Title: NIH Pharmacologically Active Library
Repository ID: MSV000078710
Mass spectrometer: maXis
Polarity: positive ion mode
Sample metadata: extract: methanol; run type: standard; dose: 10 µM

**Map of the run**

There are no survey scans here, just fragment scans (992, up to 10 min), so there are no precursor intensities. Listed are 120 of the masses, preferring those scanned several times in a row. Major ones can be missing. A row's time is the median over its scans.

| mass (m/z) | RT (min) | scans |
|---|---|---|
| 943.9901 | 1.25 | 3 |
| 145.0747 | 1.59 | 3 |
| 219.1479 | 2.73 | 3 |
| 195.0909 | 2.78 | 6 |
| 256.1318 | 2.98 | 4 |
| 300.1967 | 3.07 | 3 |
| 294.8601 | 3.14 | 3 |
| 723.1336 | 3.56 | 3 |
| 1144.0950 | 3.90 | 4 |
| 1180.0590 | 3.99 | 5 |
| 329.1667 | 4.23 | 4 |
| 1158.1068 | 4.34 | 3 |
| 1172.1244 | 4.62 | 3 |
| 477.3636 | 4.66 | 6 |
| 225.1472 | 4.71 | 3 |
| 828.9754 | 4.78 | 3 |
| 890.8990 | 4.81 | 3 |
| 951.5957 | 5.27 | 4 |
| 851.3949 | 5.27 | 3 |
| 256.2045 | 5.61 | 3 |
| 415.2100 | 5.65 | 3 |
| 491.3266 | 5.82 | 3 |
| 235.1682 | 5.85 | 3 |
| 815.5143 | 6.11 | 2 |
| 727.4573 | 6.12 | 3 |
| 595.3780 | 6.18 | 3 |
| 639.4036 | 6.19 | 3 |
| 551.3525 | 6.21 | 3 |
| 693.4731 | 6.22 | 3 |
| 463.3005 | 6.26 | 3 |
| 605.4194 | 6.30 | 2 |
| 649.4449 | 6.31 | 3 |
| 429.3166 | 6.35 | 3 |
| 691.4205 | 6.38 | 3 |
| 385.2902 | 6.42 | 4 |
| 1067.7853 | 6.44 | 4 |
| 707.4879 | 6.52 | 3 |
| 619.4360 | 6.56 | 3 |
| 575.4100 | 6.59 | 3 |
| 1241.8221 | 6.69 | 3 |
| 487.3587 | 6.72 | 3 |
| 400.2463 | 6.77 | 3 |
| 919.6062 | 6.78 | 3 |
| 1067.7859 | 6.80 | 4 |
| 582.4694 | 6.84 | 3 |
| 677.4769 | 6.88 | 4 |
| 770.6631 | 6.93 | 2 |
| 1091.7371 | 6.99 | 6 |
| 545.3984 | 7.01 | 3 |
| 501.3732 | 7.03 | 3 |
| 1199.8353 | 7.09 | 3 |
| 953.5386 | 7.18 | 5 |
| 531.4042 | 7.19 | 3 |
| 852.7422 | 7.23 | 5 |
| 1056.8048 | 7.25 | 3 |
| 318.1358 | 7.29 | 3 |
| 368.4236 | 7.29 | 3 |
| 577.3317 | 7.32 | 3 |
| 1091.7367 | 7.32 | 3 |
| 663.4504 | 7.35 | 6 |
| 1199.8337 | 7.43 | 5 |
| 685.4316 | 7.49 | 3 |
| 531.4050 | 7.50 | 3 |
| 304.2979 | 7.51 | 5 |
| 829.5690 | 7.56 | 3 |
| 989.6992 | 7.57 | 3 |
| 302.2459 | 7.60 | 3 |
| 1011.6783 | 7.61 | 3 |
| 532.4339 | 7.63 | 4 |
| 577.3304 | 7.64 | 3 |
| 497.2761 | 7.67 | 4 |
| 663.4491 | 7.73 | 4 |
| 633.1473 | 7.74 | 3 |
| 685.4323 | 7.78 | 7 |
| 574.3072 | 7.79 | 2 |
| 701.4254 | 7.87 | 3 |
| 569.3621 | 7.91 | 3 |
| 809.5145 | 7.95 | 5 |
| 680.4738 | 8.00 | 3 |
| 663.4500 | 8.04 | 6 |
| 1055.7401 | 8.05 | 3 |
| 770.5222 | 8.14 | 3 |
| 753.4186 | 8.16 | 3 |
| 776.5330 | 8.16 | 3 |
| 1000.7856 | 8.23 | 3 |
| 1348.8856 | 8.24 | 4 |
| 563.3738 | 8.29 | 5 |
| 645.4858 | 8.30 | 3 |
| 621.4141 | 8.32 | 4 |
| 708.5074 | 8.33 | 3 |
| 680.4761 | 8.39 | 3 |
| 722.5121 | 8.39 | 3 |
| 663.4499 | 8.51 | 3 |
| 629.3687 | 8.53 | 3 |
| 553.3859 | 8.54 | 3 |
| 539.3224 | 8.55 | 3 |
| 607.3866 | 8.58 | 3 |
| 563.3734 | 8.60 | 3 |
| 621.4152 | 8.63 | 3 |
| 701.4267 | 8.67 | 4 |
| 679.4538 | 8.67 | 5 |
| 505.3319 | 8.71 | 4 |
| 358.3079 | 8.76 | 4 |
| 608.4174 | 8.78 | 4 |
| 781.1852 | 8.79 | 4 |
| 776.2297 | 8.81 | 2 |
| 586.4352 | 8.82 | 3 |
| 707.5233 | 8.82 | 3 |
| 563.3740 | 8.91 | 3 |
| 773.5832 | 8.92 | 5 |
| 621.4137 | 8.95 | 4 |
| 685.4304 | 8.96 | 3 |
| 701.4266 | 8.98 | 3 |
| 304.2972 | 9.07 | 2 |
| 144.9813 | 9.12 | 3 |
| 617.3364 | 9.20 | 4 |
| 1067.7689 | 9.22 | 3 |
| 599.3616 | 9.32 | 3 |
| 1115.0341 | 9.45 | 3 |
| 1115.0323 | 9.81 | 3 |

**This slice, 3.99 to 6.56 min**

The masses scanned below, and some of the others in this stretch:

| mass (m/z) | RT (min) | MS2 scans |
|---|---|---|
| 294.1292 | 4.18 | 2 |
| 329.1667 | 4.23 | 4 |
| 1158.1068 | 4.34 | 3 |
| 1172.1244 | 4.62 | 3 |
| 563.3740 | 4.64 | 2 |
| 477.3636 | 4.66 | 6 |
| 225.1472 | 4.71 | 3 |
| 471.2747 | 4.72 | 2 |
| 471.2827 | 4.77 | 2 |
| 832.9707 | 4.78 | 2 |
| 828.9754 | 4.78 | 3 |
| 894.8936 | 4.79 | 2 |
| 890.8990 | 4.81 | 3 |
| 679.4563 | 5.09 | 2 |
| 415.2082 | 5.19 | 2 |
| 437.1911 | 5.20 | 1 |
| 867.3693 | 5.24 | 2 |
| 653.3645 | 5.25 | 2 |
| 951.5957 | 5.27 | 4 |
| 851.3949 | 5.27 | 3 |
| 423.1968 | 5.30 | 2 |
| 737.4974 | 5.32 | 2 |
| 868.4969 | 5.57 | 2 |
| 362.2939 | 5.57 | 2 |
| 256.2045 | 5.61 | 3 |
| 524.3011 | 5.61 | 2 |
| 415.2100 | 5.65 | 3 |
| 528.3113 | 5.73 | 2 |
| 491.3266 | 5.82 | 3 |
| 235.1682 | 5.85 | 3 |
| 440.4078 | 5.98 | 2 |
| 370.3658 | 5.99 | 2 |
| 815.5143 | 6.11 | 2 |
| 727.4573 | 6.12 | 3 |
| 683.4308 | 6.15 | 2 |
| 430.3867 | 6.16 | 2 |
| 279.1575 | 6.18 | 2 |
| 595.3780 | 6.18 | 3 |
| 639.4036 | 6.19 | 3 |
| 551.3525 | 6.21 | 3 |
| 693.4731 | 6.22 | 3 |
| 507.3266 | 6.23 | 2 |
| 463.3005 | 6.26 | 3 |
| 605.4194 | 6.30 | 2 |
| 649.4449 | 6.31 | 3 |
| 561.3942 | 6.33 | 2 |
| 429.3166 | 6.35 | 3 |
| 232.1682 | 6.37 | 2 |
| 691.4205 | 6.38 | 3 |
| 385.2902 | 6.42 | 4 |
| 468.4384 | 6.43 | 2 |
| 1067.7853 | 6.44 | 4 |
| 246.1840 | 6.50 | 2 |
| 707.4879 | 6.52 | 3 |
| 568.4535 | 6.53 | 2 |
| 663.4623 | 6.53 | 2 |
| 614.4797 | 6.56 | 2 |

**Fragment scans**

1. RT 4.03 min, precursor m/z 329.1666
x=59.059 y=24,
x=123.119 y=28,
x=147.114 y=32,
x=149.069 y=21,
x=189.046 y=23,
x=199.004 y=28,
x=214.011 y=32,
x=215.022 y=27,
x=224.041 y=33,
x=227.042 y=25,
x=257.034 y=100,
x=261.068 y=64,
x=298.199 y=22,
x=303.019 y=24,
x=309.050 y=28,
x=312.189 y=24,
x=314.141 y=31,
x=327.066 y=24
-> Best ion formula, uncertain: C19H25N2OS+. This scan alone may not settle the call. Much of the strong signal is not assigned to this ion.

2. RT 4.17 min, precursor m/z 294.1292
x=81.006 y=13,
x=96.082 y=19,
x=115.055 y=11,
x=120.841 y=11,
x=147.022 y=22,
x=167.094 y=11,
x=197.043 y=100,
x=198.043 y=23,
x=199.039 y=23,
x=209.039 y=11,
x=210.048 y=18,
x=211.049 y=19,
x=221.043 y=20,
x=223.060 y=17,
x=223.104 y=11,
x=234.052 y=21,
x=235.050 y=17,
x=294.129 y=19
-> Tentatively pimethixene, CN1CCC(=C2c3ccccc3Sc3ccccc32)CC1 (C19H19NS, [M+H]+). Likely class: Benzothiazepines.
Annotated peaks: 96.082 C6H10N+ (C13H10S lost) | 115.055 C9H7+ (C10H13NS lost) | 197.043 C13H9S+ (C6H11N lost) | 221.043 C15H9S+ (C4H11N lost) | 294.129 precursor
Possible structures for C19H19NS [M+H]+ (probability): pimethixene, CN1CCC(=C2c3ccccc3Sc3ccccc32)CC1, p=61% | 1-methyl-3-(thioxanthen-9-ylidenemethyl)pyrrolidine, CN1CCC(C=C2c3ccccc3Sc3ccccc32)C1, p=4% | something else, p=35%

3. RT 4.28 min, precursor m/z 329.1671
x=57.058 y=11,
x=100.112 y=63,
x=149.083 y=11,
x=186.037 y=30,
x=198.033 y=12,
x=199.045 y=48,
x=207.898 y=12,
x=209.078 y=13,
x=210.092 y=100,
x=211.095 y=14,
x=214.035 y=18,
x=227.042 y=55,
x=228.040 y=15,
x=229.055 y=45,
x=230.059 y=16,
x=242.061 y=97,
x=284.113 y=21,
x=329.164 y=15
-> Tentatively Levomepromazine, COc1ccc2c(c1)N(CC(C)CN(C)C)c1ccccc1S2 (C19H24N2OS, [M+H]+). Likely class: Benzothiazines.
Annotated peaks: 100.112 C6H14N+ | 186.037 C11H8NS+ (C8H17NO lost) | 242.061 C14H12NOS+ (C5H13N lost) | 284.113 C17H18NOS+ (C2H7N lost) | 329.164 precursor
Possible structures for C19H24N2OS [M+H]+ (probability): Levomepromazine, COc1ccc2c(c1)N(CC(C)CN(C)C)c1ccccc1S2, p=61% | 4-(2-methoxyphenothiazin-10-yl)-2,3-dimethylbutan-2-amine, COc1ccc2c(c1)N(CC(C)C(C)(C)N)c1ccccc1S2, p=3% | something else, p=36%

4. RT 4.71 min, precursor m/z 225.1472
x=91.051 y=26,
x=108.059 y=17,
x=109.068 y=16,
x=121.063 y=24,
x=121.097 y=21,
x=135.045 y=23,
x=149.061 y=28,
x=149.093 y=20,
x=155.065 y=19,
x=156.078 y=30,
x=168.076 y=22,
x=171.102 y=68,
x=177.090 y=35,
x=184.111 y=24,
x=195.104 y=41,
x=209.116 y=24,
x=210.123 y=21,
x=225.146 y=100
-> Best ion formula, uncertain: C13H21O3+.

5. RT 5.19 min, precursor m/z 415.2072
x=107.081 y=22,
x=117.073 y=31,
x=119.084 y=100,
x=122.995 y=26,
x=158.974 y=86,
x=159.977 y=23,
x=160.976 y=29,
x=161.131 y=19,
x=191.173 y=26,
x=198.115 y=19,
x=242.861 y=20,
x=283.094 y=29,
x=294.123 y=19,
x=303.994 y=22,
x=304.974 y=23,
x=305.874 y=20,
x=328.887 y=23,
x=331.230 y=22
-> Best ion formula, uncertain: C22H32NaO6+. This scan alone may not settle the call. Much of the strong signal is not assigned to this ion.

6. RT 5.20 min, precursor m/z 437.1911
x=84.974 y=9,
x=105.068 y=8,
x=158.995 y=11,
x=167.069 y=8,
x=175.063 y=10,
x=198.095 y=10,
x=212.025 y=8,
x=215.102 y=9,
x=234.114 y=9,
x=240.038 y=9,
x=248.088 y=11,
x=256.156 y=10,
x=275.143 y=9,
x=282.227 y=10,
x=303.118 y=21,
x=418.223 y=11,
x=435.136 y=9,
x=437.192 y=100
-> Best ion formula, uncertain: C24H30NaO6+. This ion alone may not settle the call.

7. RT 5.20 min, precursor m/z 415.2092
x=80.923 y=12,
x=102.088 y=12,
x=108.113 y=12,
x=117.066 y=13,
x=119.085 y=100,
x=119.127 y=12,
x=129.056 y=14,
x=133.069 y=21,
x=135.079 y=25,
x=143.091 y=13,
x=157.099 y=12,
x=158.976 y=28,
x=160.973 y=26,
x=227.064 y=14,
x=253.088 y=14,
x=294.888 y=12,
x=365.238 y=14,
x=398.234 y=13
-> Best ion formula, uncertain: C24H31O6+. Much of the strong signal is not assigned to this ion.

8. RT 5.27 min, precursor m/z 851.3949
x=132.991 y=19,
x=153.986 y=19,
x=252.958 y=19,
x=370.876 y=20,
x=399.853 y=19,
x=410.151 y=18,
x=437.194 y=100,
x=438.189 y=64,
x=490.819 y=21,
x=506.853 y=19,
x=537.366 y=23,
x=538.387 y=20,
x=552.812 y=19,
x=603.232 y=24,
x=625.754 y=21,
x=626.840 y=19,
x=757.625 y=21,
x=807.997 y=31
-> Best ion formula, uncertain: C48H60NaO12+. This scan alone may not settle the call.

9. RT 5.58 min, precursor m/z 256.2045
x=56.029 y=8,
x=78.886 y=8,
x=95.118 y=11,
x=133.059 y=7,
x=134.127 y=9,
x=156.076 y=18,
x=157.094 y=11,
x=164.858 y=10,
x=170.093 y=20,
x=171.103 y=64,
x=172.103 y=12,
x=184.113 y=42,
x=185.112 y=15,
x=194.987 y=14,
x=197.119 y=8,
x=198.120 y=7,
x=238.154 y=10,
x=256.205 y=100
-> Best ion formula, uncertain: C18H26N+. This scan alone may not settle the call.

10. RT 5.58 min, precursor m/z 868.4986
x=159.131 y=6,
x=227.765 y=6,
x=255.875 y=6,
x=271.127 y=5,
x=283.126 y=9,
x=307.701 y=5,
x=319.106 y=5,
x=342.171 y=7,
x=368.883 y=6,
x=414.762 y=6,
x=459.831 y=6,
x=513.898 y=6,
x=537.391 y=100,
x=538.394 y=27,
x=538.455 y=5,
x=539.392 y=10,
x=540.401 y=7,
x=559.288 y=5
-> Best ion formula, uncertain: C45H74NO15+. This scan alone may not settle the call.
Annotated peaks: 537.391 C35H53O4+ | 538.455 C36H60NO2+ | 539.392 C31H55O7+ | 540.401 C34H54NO4+

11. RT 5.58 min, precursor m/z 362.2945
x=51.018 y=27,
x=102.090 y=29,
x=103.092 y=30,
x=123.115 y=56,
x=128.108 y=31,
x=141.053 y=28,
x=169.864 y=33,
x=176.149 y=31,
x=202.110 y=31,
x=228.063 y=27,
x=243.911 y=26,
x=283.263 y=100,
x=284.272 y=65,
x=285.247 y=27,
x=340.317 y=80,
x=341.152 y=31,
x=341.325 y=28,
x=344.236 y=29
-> Best ion formula, uncertain: C19H40NO5+. This scan alone may not settle the call. Much of the strong signal is not assigned to this ion.

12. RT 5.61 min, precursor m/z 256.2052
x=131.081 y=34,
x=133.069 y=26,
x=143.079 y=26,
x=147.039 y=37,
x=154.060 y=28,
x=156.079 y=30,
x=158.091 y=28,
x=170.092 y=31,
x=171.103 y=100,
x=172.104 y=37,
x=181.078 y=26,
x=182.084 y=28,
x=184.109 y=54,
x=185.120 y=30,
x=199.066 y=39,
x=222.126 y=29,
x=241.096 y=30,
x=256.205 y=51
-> Best ion formula, uncertain: C18H26N+. Much of the strong signal is not assigned to this ion.

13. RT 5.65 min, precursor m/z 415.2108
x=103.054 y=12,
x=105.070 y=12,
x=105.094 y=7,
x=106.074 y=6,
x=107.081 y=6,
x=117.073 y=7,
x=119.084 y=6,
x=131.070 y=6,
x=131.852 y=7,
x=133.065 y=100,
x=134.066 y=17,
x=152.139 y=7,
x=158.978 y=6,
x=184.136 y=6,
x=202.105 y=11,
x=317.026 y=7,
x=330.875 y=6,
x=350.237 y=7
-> Best ion formula, uncertain: C24H31O6+.
Annotated peaks: 103.054 C8H7+ | 105.070 C8H9+ | 119.084 C9H11+ | 131.070 C6H11O3+ | 133.065 C9H9O+
Possible structures for C24H30O6 [M+H]+ (probability): CCc1ccc(C2OC3COC(c4ccc(CC)cc4)OC3C(C(O)CO)O2)cc1, p=20% | something else, p=80%

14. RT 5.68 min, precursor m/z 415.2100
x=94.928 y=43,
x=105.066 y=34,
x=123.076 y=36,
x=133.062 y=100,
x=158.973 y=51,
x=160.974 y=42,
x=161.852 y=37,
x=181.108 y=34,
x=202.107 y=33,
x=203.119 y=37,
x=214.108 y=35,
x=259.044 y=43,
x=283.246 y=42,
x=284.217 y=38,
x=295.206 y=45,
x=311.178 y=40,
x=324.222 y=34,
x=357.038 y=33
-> Best ion formula, uncertain: C24H31O6+. This scan alone may not settle the call. Much of the strong signal is not assigned to this ion.

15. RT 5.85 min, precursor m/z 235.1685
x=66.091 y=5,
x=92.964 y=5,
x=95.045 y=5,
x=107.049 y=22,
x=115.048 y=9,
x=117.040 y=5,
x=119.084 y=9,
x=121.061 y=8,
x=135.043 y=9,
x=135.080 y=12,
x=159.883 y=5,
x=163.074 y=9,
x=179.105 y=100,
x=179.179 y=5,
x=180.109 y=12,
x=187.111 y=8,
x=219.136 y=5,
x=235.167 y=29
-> Likely formula C15H22O2 ([M+H]+, ion C15H23O2+).
Annotated peaks: 107.049 C7H7O+ (C8H16O lost) | 119.084 C9H11+ (C6H12O2 lost) | 135.043 C8H7O2+ (C7H16 lost) | 135.080 C9H11O+ (C6H12O lost) | 163.074 C10H11O2+ (C5H12 lost) | 179.105 C11H15O2+ (C4H8 lost) | 179.179 C13H23+ (C2O2 lost) | 187.111 C13H15O+ | 219.136 C14H19O2+ (CH4 lost) | 235.167 precursor

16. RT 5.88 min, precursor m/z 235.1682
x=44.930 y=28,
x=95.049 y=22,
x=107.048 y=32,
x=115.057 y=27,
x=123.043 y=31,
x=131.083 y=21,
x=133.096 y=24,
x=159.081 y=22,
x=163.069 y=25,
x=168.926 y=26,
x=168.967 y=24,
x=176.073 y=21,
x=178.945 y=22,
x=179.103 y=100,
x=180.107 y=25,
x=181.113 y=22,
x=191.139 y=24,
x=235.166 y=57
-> The ion is C15H23O2+. This scan alone may not settle the call. Much of the strong signal is not assigned to this ion.

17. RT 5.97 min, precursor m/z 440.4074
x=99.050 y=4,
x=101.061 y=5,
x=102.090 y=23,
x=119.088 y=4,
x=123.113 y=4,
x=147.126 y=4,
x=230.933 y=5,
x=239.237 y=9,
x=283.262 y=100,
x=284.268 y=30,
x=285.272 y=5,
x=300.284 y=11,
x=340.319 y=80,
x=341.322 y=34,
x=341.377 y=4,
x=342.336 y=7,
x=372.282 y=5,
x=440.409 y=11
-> Likely formula C27H53NO3 ([M+H]+, ion C27H54NO3+). Likely class: Fatty Acyls.
Annotated peaks: 101.061 C5H9O2+ | 102.090 C5H12NO+ | 239.237 C16H31O+ | 283.262 C18H35O2+ (C9H19NO lost) | 340.319 C21H42NO2+ (C6H12O lost) | 341.377 C23H49O+ (C4H5NO2 lost) | 342.336 C21H44NO2+ (C6H10O lost) | 440.409 precursor
Possible structures for C27H53NO3 [M+H]+ (probability): CCCCCCCCCCCCCCCC(=O)OCCN1C(C)(C)CC(O)CC1(C)C (in silico), p=21% | something else, p=79%

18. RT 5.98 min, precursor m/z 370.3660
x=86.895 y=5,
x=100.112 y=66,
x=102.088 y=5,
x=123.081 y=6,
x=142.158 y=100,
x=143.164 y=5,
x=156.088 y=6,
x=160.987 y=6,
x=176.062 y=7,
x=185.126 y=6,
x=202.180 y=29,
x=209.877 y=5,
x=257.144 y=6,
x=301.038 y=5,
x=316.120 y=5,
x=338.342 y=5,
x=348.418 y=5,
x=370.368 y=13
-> Likely formula C23H47NO2 ([M+H]+, ion C23H48NO2+).
Annotated peaks: 100.112 C6H14N+ | 123.081 C8H11O+ | 142.158 C9H20N+ | 202.180 C11H24NO2+ (C12H24 lost) | 338.342 C22H44NO+ (CH4O lost) | 370.368 precursor
Possible structures for C23H47NO2 [M+H]+ (probability): CCCCCCCCCCCCOC(=O)CCN(CCCC)CCCC (in silico), p=15% | something else, p=85%

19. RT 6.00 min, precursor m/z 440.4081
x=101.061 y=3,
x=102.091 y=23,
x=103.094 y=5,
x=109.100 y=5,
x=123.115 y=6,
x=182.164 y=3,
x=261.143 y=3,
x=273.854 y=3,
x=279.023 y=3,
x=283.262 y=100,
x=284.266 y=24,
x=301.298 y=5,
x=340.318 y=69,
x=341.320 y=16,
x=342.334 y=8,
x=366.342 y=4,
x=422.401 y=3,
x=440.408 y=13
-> Likely formula C27H53NO3 ([M+H]+, ion C27H54NO3+). Likely class: Fatty Acyls.
Annotated peaks: 102.091 C5H12NO+ | 109.100 C8H13+ | 123.115 C9H15+ | 283.262 C18H35O2+ (C9H19NO lost) | 340.318 C21H42NO2+ (C6H12O lost) | 342.334 C21H44NO2+ (C6H10O lost) | 440.408 precursor
Possible structures for C27H53NO3 [M+H]+ (probability): CCCCCCCCCCCCCCCC(=O)OCCN1C(C)(C)CC(O)CC1(C)C (in silico), p=21% | something else, p=79%

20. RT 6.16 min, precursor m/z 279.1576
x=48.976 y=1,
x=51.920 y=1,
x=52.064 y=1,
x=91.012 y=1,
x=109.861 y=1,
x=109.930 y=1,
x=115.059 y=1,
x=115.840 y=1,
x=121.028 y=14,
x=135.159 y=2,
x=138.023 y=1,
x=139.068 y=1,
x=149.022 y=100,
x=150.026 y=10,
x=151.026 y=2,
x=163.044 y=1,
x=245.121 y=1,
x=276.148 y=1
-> Likely formula C16H22O4 ([M+H]+, ion C16H23O4+). This scan alone may not settle the call.
Annotated peaks: 121.028 C7H5O2+ (C9H18O2 lost) | 149.022 C8H5O3+ (C8H18O lost)

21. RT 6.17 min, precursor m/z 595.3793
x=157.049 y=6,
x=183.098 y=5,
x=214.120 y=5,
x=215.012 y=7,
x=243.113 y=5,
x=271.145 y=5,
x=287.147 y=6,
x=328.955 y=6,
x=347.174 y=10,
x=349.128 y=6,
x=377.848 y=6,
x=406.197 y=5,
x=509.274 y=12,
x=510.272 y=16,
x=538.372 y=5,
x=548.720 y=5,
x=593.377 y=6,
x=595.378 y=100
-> Best ion formula, uncertain: C33H55O9+. This scan alone may not settle the call.

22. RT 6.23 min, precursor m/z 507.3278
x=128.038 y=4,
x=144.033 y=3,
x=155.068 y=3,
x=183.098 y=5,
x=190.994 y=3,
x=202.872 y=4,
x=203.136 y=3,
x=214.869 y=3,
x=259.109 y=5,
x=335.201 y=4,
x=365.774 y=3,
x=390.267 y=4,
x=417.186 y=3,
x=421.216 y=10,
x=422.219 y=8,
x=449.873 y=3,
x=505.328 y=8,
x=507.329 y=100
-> Best ion formula, uncertain: C29H47O7+. This scan alone may not settle the call.

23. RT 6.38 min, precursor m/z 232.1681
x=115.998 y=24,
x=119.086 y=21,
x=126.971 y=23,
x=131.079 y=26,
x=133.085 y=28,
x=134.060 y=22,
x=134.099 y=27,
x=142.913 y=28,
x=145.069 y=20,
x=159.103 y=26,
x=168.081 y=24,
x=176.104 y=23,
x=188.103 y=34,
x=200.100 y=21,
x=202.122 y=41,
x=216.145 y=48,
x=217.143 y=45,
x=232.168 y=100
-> Best ion formula, uncertain: C15H22NO+. This scan alone may not settle the call. Much of the strong signal is not assigned to this ion.

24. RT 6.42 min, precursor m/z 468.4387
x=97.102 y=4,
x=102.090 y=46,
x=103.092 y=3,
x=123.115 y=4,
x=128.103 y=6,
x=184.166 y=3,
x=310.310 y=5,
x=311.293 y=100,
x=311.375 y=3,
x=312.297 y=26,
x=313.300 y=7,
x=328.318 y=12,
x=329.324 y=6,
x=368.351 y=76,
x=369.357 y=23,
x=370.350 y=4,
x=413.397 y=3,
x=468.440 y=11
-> Tentatively CCCCCCCCCCCCCCCCCC(=O)OCCN1C(C)(C)CC(O)CC1(C)C or a related isomer (C29H57NO3, [M+H]+). Likely class: Fatty Acyls.
Annotated peaks: 102.090 C5H12NO+ | 310.310 C20H40NO+ (C9H18O2 lost) | 311.293 C20H39O2+ (C9H19NO lost) | 328.318 C20H42NO2+ (C9H16O lost) | 368.351 C23H46NO2+ (C6H12O lost) | 468.440 precursor

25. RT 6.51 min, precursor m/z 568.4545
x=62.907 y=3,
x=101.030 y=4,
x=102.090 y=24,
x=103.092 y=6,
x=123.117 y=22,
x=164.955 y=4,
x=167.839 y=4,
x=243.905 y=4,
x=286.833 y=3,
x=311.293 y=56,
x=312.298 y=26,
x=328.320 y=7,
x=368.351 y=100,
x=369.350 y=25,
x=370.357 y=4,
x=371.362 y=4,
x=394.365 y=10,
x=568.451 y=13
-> Likely formula C33H61NO6 ([M+H]+, ion C33H62NO6+). This scan alone may not settle the call.
Annotated peaks: 102.090 C5H12NO+ | 123.117 C9H15+ | 311.293 C20H39O2+ | 328.320 C20H42NO2+ | 368.351 C23H46NO2+ | 371.362 C27H47+ (C6H15NO6 lost) | 394.365 C25H48NO2+ (C8H14O4 lost) | 568.451 precursor
Possible structures for C33H61NO6 [M+H]+ (probability): CCCCCCCCCCCCCCCCCC(=O)OCCN1C(C)(C)CC(OC(=O)CCC(=O)O)CC1(C)C (in silico), p=15% | something else, p=85%

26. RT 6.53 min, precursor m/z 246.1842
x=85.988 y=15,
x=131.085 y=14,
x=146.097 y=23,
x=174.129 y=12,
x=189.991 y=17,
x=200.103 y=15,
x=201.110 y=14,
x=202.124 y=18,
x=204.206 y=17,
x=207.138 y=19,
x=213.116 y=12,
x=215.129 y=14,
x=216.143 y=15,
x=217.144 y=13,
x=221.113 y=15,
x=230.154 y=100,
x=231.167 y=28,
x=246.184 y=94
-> Best ion formula, uncertain: C16H24NO+.

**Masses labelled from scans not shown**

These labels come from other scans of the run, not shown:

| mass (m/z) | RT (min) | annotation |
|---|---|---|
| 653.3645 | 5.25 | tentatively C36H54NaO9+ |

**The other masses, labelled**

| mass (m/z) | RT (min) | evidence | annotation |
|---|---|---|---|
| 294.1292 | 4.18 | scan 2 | tentatively pimethixene, C19H19NS [M+H]+ |
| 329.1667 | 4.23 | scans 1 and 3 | tentatively Levomepromazine, C19H24N2OS [M+H]+ |
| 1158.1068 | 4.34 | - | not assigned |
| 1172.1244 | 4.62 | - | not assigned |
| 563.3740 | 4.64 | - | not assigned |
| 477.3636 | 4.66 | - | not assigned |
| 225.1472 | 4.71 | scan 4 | tentatively C13H21O3+ |
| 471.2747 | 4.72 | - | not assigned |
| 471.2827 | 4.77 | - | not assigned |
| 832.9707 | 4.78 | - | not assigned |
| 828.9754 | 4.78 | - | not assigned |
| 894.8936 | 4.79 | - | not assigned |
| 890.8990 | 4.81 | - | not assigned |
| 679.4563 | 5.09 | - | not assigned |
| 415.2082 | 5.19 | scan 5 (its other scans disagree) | tentatively C22H32NaO6+ (the spectrum may be mixed) |
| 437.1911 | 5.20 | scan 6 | tentatively C24H30NaO6+ |
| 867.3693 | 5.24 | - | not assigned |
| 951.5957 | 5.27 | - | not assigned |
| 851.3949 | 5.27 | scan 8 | tentatively C48H60NaO12+ |
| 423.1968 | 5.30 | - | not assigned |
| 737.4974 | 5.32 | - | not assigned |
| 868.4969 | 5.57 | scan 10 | tentatively C45H74NO15+ |
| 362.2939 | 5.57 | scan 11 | tentatively C19H40NO5+ (the spectrum may be mixed) |
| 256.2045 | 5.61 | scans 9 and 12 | tentatively C18H26N+ |
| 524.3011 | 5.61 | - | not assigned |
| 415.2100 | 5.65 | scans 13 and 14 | tentatively C24H31O6+ |
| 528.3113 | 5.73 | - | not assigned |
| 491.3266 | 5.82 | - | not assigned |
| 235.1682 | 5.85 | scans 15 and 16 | probably C15H22O2 [M+H]+ |
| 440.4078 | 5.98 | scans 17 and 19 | probably C27H53NO3 [M+H]+ |
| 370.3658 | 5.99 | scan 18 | probably C23H47NO2 [M+H]+ |
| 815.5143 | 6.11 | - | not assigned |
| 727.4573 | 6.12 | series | likely a PEG-type polymer or detergent, in a series 44.026 Da apart in neutral mass |
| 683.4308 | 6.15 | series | likely a PEG-type polymer or detergent, in a series 44.026 Da apart in neutral mass |
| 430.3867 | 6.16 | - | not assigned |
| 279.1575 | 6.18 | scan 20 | probably C16H22O4 [M+H]+ |
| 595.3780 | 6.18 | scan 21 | tentatively C33H55O9+, in a PEG-type series, so probably a contaminant |
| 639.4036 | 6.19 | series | likely a PEG-type polymer or detergent, in a series 44.026 Da apart in neutral mass |
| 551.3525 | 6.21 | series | likely a PEG-type polymer or detergent, in a series 44.026 Da apart in neutral mass |
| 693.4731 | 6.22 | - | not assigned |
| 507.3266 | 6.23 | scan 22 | tentatively C29H47O7+, in a PEG-type series, so probably a contaminant |
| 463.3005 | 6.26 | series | likely a PEG-type polymer or detergent, in a series 44.026 Da apart in neutral mass |
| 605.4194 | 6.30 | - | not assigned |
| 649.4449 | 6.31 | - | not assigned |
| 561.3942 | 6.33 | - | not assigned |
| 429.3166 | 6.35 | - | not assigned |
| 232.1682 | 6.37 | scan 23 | tentatively C15H22NO+ (the spectrum may be mixed) |
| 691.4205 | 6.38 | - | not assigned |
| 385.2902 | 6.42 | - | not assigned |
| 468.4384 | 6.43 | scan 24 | tentatively CCCCCCCCCCCCCCCCCC(=O)OCCN1C(C)(C)CC(O)CC1(C)C or an isomer, C29H57NO3 [M+H]+, usually a lab contaminant |
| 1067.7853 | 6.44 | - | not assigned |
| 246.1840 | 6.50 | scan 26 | tentatively C16H24NO+ |
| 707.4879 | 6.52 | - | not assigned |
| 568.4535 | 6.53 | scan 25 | probably C33H61NO6 [M+H]+ |
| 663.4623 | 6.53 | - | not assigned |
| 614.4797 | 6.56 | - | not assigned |